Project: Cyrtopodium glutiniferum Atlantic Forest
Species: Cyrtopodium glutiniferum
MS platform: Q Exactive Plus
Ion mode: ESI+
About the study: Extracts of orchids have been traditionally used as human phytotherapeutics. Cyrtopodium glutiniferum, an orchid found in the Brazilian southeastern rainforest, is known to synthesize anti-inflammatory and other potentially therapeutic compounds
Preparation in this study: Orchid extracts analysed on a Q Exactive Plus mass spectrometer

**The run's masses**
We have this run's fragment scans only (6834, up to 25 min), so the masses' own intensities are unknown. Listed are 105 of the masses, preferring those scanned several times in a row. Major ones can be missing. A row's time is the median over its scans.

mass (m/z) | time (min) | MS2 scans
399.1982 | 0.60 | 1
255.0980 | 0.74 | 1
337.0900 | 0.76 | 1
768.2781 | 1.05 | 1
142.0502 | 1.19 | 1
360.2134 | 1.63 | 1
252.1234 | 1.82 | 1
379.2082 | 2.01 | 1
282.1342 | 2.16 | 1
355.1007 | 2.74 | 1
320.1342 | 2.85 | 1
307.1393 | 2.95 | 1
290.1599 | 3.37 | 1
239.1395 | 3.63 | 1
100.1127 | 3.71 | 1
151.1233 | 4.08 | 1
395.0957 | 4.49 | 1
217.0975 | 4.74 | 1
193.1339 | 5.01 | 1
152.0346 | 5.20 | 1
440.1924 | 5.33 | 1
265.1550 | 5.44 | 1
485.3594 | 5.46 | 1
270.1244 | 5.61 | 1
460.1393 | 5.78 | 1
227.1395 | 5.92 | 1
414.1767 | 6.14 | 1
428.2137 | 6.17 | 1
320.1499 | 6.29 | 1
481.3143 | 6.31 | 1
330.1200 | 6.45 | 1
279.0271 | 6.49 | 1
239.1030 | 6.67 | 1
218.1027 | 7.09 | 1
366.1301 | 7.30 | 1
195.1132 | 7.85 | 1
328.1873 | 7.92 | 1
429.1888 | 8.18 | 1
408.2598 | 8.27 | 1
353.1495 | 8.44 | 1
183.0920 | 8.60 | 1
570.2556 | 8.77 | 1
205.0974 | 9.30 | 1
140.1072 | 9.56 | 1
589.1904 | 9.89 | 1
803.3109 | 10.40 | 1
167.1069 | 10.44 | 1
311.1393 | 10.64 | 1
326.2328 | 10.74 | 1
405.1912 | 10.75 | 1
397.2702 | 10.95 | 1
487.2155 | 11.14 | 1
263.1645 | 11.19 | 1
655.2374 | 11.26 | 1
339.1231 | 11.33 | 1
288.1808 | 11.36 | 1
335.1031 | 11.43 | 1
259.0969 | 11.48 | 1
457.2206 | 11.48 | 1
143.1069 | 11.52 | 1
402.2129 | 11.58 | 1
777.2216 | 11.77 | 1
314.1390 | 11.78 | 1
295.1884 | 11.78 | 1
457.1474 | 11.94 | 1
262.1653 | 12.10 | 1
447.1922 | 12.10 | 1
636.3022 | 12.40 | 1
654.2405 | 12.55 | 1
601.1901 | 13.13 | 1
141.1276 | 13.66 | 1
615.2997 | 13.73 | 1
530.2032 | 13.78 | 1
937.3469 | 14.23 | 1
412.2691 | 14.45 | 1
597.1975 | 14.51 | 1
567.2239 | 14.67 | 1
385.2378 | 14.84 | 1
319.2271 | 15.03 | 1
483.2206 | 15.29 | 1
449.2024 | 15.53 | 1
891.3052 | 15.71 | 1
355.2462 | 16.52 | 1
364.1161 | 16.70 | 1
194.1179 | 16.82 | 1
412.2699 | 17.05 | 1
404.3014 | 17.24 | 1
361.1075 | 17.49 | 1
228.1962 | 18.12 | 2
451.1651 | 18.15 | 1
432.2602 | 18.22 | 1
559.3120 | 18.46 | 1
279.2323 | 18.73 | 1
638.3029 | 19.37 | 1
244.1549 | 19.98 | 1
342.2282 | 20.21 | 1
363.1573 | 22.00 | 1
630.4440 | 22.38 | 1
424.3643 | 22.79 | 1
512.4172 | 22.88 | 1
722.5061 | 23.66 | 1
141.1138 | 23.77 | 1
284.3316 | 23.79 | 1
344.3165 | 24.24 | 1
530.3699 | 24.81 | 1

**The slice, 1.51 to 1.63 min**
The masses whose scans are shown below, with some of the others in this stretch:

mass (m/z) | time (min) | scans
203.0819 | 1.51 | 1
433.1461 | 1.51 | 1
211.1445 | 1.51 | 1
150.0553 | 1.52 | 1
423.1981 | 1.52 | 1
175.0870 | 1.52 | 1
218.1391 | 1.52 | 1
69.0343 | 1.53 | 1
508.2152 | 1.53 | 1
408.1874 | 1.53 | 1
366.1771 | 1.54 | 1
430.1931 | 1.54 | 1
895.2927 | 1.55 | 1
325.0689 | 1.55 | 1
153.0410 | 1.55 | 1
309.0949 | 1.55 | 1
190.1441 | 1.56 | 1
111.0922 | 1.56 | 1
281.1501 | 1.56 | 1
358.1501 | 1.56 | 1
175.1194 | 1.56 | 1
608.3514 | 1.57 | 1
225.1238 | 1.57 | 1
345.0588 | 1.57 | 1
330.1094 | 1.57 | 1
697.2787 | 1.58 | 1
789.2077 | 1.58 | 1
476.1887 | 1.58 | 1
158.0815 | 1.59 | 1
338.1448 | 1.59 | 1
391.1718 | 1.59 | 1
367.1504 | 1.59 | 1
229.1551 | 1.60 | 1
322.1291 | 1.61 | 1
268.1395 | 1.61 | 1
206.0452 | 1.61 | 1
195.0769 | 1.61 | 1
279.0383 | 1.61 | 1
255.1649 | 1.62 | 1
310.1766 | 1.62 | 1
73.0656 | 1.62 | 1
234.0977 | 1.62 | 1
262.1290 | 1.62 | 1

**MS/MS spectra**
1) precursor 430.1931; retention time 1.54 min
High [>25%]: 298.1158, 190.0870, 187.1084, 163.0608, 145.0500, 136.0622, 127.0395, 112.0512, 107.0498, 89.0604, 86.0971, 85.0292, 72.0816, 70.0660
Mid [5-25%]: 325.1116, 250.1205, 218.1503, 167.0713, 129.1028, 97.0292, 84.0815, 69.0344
The ion is C16H32NO12+. Confidence 0.99.
Fragment ions: 69.0344 C4H5O+; 85.0292 C4H5O2+; 89.0604 C4H9O2+; 97.0292 C5H5O2+; 107.0498 C7H7O+; 127.0395 C6H7O3+; 145.0500 C6H9O4+; 163.0608 C6H11O5+; 167.0713 C9H11O3+; 190.0870 C11H12NO2+; 250.1205 C14H18O4+•; 298.1158 C10H20NO9+

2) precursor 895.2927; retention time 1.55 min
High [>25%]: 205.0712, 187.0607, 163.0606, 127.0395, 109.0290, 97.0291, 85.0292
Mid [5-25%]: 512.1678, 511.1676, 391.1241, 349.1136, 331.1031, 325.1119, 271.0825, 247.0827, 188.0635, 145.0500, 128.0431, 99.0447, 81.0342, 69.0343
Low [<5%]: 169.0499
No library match. No confident formula. Small ions: 145.0500 C6H9O4+, 127.0395 C6H7O3+, 109.0290 C6H5O2+, 99.0447 C5H7O2+, 97.0291 C5H5O2+, 85.0292 C4H5O2+, 81.0342 C5H5O+, 69.0343 C4H5O+.

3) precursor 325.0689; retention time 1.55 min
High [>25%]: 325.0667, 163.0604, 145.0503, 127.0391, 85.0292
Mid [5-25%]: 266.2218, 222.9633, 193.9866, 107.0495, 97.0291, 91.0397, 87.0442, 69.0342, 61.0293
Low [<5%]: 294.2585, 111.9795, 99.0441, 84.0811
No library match. No confident formula. Small ions: 145.0503 C6H9O4+, 127.0391 C6H7O3+, 107.0495 C7H7O+, 97.0291 C5H5O2+, 91.0397 C3H7O3+, 87.0442 C4H7O2+, 85.0292 C4H5O2+, 69.0342 C4H5O+.

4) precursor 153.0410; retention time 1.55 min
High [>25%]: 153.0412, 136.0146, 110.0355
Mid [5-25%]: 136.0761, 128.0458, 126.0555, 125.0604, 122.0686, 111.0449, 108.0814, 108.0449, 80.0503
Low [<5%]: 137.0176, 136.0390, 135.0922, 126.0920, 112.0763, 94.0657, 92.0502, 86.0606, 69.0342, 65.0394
[M+H]+ of C5H4N4O2; best candidate, uncertain: Oxypurinol, O=c1nc2[nH][nH]cc-2c(=O)[nH]1.

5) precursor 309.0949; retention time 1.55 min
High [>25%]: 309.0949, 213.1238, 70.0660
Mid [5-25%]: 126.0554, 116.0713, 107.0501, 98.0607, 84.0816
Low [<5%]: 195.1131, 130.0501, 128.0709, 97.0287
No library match. No confident formula. Small ions: 130.0501 C5H8NO3+, 128.0709 C6H10NO2+, 126.0554 C6H8NO2+, 116.0713 C5H10NO2+, 107.0501 C7H7O+, 98.0607 C5H8NO+, 97.0287 C5H5O2+, 84.0816 C5H10N+, 70.0660 C4H8N+. Often a marker: 70.0660 (proline immonium); isomers are possible.

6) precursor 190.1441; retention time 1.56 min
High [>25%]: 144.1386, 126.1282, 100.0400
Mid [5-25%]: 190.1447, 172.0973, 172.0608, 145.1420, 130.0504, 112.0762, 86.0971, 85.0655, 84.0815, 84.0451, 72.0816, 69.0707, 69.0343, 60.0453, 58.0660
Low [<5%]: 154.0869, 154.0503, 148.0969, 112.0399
Likely formula C9H19NO3 ([M+H]+, ion C9H20NO3+). Confidence 0.97. Class: Carboxylic acids and derivatives.
Chance of each structure for C9H19NO3 [M+H]+: CCC(C)C(NC(C)CO)C(=O)O: 10%; something else: 90%
Fragment ions: 58.0660 C3H8N+; 60.0453 C2H6NO+; 69.0343 C4H5O+; 69.0707 C5H9+; 72.0816 C4H10N+; 84.0451 C4H6NO+; 84.0815 C5H10N+; 85.0655 C5H9O+; 86.0971 C5H12N+; 100.0400 C4H6NO2+; 112.0762 C6H10NO+; 126.1282 C8H16N+; 144.1386 C8H18NO+; 148.0969 C6H14NO3+; 190.1447 C9H20NO3+ (precursor)

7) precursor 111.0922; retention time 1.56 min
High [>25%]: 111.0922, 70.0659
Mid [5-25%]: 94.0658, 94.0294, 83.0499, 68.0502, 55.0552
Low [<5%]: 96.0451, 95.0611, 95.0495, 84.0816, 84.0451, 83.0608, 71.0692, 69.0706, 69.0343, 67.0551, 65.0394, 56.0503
The ion is C6H11N2+. Confidence 0.98.
Fragment ions: 55.0552 C4H7+; 56.0503 C3H6N+; 65.0394 C5H5+; 67.0551 C5H7+; 68.0502 C4H6N+; 69.0706 C5H9+; 70.0659 C4H8N+; 83.0608 C4H7N2+; 84.0816 C5H10N+; 94.0658 C6H8N+; 95.0611 C5H7N2+; 111.0922 C6H11N2+ (precursor)

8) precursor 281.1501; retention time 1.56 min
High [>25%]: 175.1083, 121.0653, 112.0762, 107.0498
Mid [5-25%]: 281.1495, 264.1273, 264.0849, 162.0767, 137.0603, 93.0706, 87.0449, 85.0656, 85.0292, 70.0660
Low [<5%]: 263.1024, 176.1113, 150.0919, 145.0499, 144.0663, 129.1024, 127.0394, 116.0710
Likely formula C14H20N2O4 ([M+H]+, ion C14H21N2O4+). Confidence 0.97.
Fragment ions: 70.0660 C4H8N+; 85.0292 C4H5O2+; 85.0656 C5H9O+; 87.0449 C4H7O2+; 93.0706 C7H9+; 107.0498 C7H7O+; 112.0762 C6H10NO+; 116.0710 C5H10NO2+; 121.0653 C8H9O+; 127.0394 C6H7O3+; 129.1024 C6H13N2O+; 137.0603 C8H9O2+; 144.0663 C6H10NO3+; 162.0767 C6H12NO4+; 175.1083 C7H15N2O3+; 281.1495 C14H21N2O4+ (precursor)

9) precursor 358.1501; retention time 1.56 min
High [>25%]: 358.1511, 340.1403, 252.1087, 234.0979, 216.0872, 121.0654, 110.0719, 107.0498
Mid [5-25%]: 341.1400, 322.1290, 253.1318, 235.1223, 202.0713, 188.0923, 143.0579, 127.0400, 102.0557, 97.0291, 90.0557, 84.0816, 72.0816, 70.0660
The ion is C16H24NO8+. Confidence 0.99.
Fragment ions: 70.0660 C4H8N+; 72.0816 C4H10N+; 84.0816 C5H10N+; 90.0557 C3H8NO2+; 97.0291 C5H5O2+; 102.0557 C4H8NO2+; 107.0498 C7H7O+; 121.0654 C8H9O+; 127.0400 C6H7O3+; 188.0923 C8H14NO4+; 202.0713 C8H12NO5+; 216.0872 C9H14NO5+; 234.0979 C9H16NO6+; 252.1087 C9H18NO7+; 253.1318 C13H19NO4+•; 340.1403 C16H22NO7+; 358.1511 C16H24NO8+ (precursor)

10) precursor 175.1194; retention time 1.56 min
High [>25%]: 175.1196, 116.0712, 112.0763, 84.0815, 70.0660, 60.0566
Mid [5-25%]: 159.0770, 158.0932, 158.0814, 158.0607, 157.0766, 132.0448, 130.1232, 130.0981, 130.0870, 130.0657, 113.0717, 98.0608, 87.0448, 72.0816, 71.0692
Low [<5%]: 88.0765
[M+H]+ of C6H14N4O2, probably Arginine, NC(N)=NCCCC(N)C(=O)O. Confidence 0.88. Class: Carboxylic acids and derivatives.
Chance of each structure for C6H14N4O2 [M+H]+: Arginine, NC(N)=NCCCC(N)C(=O)O: 88%; something else: 12%
Fragment ions: 70.0660 C4H8N+; 72.0816 C4H10N+; 84.0815 C5H10N+; 87.0448 C4H7O2+; 88.0765 C4H10NO+; 98.0608 C5H8NO+; 113.0717 C5H9N2O+; 116.0712 C5H10NO2+ from *CCCC(N)C(=O)O; 130.0981 C5H12N3O+; 158.0932 C6H12N3O2+; 175.1196 C6H15N4O2+ (precursor)

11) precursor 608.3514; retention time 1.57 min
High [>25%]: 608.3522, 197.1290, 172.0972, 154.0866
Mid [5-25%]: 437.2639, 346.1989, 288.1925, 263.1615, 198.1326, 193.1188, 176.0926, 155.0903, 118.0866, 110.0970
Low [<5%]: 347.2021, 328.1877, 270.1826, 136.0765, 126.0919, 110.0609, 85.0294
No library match. No confident formula. Small ions: 154.0866 C8H12NO2+, 118.0866 C5H12NO2+, 110.0970 C7H12N+.

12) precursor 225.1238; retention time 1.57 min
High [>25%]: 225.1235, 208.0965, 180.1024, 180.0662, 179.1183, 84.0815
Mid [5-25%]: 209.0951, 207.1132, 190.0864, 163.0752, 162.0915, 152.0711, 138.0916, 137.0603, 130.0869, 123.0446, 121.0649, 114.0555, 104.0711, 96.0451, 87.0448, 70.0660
Likely formula C11H16N2O3 ([M+H]+, ion C11H17N2O3+). Confidence 0.91.
Fragment ions: 70.0660 C4H8N+; 84.0815 C5H10N+; 87.0448 C4H7O2+; 96.0451 C5H6NO+; 104.0711 C4H10NO2+; 114.0555 C5H8NO2+; 121.0649 C8H9O+; 123.0446 C7H7O2+; 130.0869 C6H12NO2+; 137.0603 C8H9O2+; 138.0916 C8H12NO+; 152.0711 C8H10NO2+; 162.0915 C10H12NO+; 163.0752 C10H11O2+; 179.1183 C10H15N2O+; 180.0662 C9H10NO3+; 180.1024 C10H14NO2+; 190.0864 C11H12NO2+; 207.1132 C11H15N2O2+; 225.1235 C11H17N2O3+ (precursor)

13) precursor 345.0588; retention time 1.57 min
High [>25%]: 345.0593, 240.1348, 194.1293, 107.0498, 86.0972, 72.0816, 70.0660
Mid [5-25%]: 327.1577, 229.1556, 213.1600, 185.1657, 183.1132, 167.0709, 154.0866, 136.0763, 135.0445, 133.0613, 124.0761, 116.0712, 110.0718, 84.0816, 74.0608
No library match. No confident formula. Small ions: 154.0866 C8H12NO2+, 136.0763 C8H10NO+, 124.0761 C7H10NO+, 116.0712 C5H10NO2+, 110.0718 C5H8N3+, 107.0498 C7H7O+, 86.0972 C5H12N+, 84.0816 C5H10N+, 74.0608 C3H8NO+, 72.0816 C4H10N+. Often a marker: 86.0972 (leucine or isoleucine immonium), 84.0816 (lysine or pipecolate immonium); isomers are possible.

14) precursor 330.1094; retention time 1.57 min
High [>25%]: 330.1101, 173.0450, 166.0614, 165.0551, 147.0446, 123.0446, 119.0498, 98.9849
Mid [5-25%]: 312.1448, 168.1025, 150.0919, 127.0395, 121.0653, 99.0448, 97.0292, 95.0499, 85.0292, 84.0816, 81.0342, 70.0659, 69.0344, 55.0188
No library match. No confident formula. Small ions: 166.0614 C7H8N3O2+, 150.0919 C9H12NO+, 127.0395 C6H7O3+, 123.0446 C7H7O2+, 121.0653 C8H9O+, 99.0448 C5H7O2+, 97.0292 C5H5O2+, 95.0499 C6H7O+, 85.0292 C4H5O2+, 84.0816 C5H10N+, 81.0342 C5H5O+, 70.0659 C4H8N+.

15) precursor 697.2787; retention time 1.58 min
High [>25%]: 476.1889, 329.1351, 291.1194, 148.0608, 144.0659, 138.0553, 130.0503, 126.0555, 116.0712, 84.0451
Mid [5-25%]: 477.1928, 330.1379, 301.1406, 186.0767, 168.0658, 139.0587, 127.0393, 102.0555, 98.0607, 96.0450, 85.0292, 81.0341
Likely formula C27H44N4O17 ([M+H]+, ion C27H45N4O17+). Confidence 0.87.
Chance of each structure for C27H44N4O17 [M+H]+: (NAG)(NAM)-Ae, CC(=O)NC1C(OC2C(CO)OC(O)C(NC(C)=O)C2OC(C)C(=O)NC(C)C(=O)NC(CCC(=O)O)C(=O)O)OC(CO)C(O)C1O: 46%; something else: 54%
Fragment ions: 81.0341 C5H5O+; 84.0451 C4H6NO+; 85.0292 C4H5O2+; 96.0450 C5H6NO+; 98.0607 C5H8NO+; 102.0555 C4H8NO2+; 116.0712 C5H10NO2+; 126.0555 C6H8NO2+; 127.0393 C6H7O3+; 130.0503 C5H8NO3+; 138.0553 C7H8NO2+; 144.0659 C6H10NO3+; 148.0608 C5H10NO4+; 168.0658 C8H10NO3+; 186.0767 C8H12NO4+; 291.1194 C11H19N2O7+; 301.1406 C13H21N2O6+; 476.1889 C19H30N3O11+

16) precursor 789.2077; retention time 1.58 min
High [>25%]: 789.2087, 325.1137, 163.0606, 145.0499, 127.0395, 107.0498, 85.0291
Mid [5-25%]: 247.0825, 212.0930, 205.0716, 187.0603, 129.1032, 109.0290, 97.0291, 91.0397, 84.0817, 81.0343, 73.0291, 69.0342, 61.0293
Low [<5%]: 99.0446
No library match. No confident formula. Small ions: 129.1032 C6H13N2O+, 127.0395 C6H7O3+, 109.0290 C6H5O2+, 107.0498 C7H7O+, 97.0291 C5H5O2+, 91.0397 C3H7O3+, 85.0291 C4H5O2+, 84.0817 C5H10N+, 81.0343 C5H5O+, 73.0291 C3H5O2+, 69.0342 C4H5O+.

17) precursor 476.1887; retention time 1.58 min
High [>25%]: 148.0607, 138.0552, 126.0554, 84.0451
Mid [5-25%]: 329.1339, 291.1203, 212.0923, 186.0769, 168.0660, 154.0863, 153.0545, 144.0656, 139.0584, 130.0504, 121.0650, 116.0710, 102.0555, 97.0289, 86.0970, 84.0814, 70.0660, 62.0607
[M+H]+ of C19H29N3O11; probably (anNAM)-Ae, CC(=O)NC1C2OCC(O2)C(O)C1OC(C)C(=O)NC(C)C(=O)NC(CCC(=O)O)C(=O)O or a near isomer. Confidence 0.89. Class: Carboxylic acids and derivatives.
Chance of each structure: (anNAM)-Ae, CC(=O)NC1C2OCC(O2)C(O)C1OC(C)C(=O)NC(C)C(=O)NC(CCC(=O)O)C(=O)O as [M+H]+: 27%; CC(=O)NC1C(O)OC(CO)C(O)C1OC(C)C(=O)NC(C)C(=O)NC(CCC(=O)O)C(=O)O as [M+H-H2O]+: 16%; something else: 57%
Fragment ions: 62.0607 C2H8NO+; 70.0660 C4H8N+; 84.0451 C4H6NO+; 84.0814 C5H10N+; 86.0970 C5H12N+; 97.0289 C5H5O2+; 102.0555 C4H8NO2+; 116.0710 C5H10NO2+; 121.0650 C8H9O+; 126.0554 C6H8NO2+; 130.0504 C5H8NO3+; 138.0552 C7H8NO2+; 144.0656 C6H10NO3+; 148.0607 C5H10NO4+; 153.0545 C8H9O3+; 154.0863 C8H12NO2+; 168.0660 C8H10NO3+; 186.0769 C8H12NO4+; 212.0923 C10H14NO4+; 291.1203 C11H19N2O7+

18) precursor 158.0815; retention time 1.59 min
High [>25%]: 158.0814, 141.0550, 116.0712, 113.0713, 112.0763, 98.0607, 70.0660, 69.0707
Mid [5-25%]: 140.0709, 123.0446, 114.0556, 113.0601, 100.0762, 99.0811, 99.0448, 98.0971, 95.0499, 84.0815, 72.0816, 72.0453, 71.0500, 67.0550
Likely formula C7H11NO3 ([M+H]+, ion C7H12NO3+). Confidence 0.83.
Fragment ions: 67.0550 C5H7+; 69.0707 C5H9+; 70.0660 C4H8N+; 71.0500 C4H7O+; 72.0453 C3H6NO+; 72.0816 C4H10N+; 84.0815 C5H10N+; 95.0499 C6H7O+; 98.0607 C5H8NO+; 99.0448 C5H7O2+; 99.0811 C6H11O+; 100.0762 C5H10NO+; 112.0763 C6H10NO+; 113.0601 C6H9O2+; 114.0556 C5H8NO2+; 116.0712 C5H10NO2+; 123.0446 C7H7O2+; 140.0709 C7H10NO2+; 141.0550 C7H9O3+; 158.0814 C7H12NO3+ (precursor)

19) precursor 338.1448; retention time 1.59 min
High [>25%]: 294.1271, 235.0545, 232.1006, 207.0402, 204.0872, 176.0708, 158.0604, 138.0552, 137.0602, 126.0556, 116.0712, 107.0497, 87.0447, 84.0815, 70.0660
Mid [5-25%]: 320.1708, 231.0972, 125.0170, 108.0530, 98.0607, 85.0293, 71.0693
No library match. No confident formula. Small ions: 138.0552 C7H8NO2+, 126.0556 C6H8NO2+, 116.0712 C5H10NO2+, 107.0497 C7H7O+, 98.0607 C5H8NO+, 87.0447 C4H7O2+, 85.0293 C4H5O2+, 84.0815 C5H10N+, 70.0660 C4H8N+. Often a marker: 84.0815 (lysine or pipecolate immonium), 70.0660 (proline immonium); isomers are possible.

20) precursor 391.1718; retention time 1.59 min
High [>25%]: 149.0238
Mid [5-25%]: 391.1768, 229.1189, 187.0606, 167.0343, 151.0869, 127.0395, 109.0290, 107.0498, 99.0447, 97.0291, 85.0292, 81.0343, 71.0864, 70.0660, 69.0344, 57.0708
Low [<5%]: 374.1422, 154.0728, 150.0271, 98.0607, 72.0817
Tentative composition C16H27N2O9+. This ion alone may not settle the call. Confidence 0.65.
Fragment ions: 57.0708 C4H9+; 69.0344 C4H5O+; 70.0660 C4H8N+; 71.0864 C5H11+; 72.0817 C4H10N+; 81.0343 C5H5O+; 85.0292 C4H5O2+; 97.0291 C5H5O2+; 98.0607 C5H8NO+; 99.0447 C5H7O2+; 107.0498 C7H7O+; 109.0290 C6H5O2+; 127.0395 C6H7O3+; 149.0238 C8H5O3+; 151.0869 C8H11N2O+; 167.0343 C8H7O4+; 187.0606 C8H11O5+; 229.1189 C10H17N2O4+; 391.1768 C16H27N2O9+ (precursor)

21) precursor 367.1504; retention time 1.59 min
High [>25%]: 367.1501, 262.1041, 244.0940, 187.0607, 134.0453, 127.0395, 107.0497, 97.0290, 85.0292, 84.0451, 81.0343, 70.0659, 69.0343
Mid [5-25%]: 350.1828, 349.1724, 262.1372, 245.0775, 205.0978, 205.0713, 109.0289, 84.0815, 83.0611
Likely formula C17H22N2O7 ([M+H]+, ion C17H23N2O7+). A better scan would help confirm this. Confidence 0.90.
Chance of each structure for C17H22N2O7 [M+H]+: 1-beta-D-Glucopyranosyl-L-tryptophan, NC(Cc1cn(C2OC(CO)C(O)C(O)C2O)c2ccccc12)C(=O)O: 9%; Tryptophan 2-C-mannoside, NC(Cc1c(C2OC(CO)C(O)C(O)C2O)[nH]c2ccccc12)C(=O)O: 5%; something else: 86%
Fragment ions: 69.0343 C4H5O+; 70.0659 C4H8N+; 81.0343 C5H5O+; 83.0611 C4H7N2+; 84.0451 C4H6NO+; 84.0815 C5H10N+; 85.0292 C4H5O2+; 97.0290 C5H5O2+; 107.0497 C7H7O+; 109.0289 C6H5O2+; 127.0395 C6H7O3+; 134.0453 C4H8NO4+; 187.0607 C8H11O5+; 205.0713 C8H13O6+; 205.0978 C11H13N2O2+; 245.0775 C9H13N2O6+; 367.1501 C17H23N2O7+ (precursor)

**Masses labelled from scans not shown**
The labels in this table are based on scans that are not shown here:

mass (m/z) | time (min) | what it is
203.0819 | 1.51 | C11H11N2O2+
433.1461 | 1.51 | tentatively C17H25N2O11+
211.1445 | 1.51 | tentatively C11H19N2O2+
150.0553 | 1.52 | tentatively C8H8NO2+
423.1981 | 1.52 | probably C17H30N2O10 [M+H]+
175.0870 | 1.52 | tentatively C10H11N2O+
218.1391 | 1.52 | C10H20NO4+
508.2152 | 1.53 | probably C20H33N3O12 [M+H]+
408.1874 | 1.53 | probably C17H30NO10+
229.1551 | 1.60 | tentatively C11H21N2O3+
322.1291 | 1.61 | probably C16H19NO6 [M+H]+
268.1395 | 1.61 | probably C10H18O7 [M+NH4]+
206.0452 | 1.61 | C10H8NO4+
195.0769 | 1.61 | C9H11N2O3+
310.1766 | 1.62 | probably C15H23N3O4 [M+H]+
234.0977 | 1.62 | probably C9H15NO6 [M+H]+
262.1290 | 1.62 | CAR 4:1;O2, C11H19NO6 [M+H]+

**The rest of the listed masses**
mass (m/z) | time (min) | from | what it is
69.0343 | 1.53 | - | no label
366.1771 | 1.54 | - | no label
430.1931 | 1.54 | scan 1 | C16H32NO12+
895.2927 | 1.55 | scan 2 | no label
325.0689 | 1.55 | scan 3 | no label
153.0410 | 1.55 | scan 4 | tentatively Oxypurinol, C5H4N4O2 [M+H]+
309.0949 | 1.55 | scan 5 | no label
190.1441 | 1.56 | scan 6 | probably C9H19NO3 [M+H]+
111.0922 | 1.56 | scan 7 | C6H11N2+
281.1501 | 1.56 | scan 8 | probably C14H20N2O4 [M+H]+
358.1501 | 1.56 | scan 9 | C16H24NO8+
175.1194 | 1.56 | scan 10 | likely Arginine, C6H14N4O2 [M+H]+
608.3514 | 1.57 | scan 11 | no label
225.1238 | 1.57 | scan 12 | probably C11H16N2O3 [M+H]+
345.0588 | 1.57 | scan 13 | no label
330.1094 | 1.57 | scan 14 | no label
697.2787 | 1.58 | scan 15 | probably C27H44N4O17 [M+H]+
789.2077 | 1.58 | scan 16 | no label
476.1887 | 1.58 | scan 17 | likely (anNAM)-Ae or an isomer, C19H29N3O11 [M+H]+
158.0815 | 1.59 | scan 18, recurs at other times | probably C7H11NO3 [M+H]+ (perhaps background, or a peak's tail)
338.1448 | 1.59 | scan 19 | no label
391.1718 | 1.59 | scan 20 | tentatively C16H27N2O9+
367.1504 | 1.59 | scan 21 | probably C17H22N2O7 [M+H]+
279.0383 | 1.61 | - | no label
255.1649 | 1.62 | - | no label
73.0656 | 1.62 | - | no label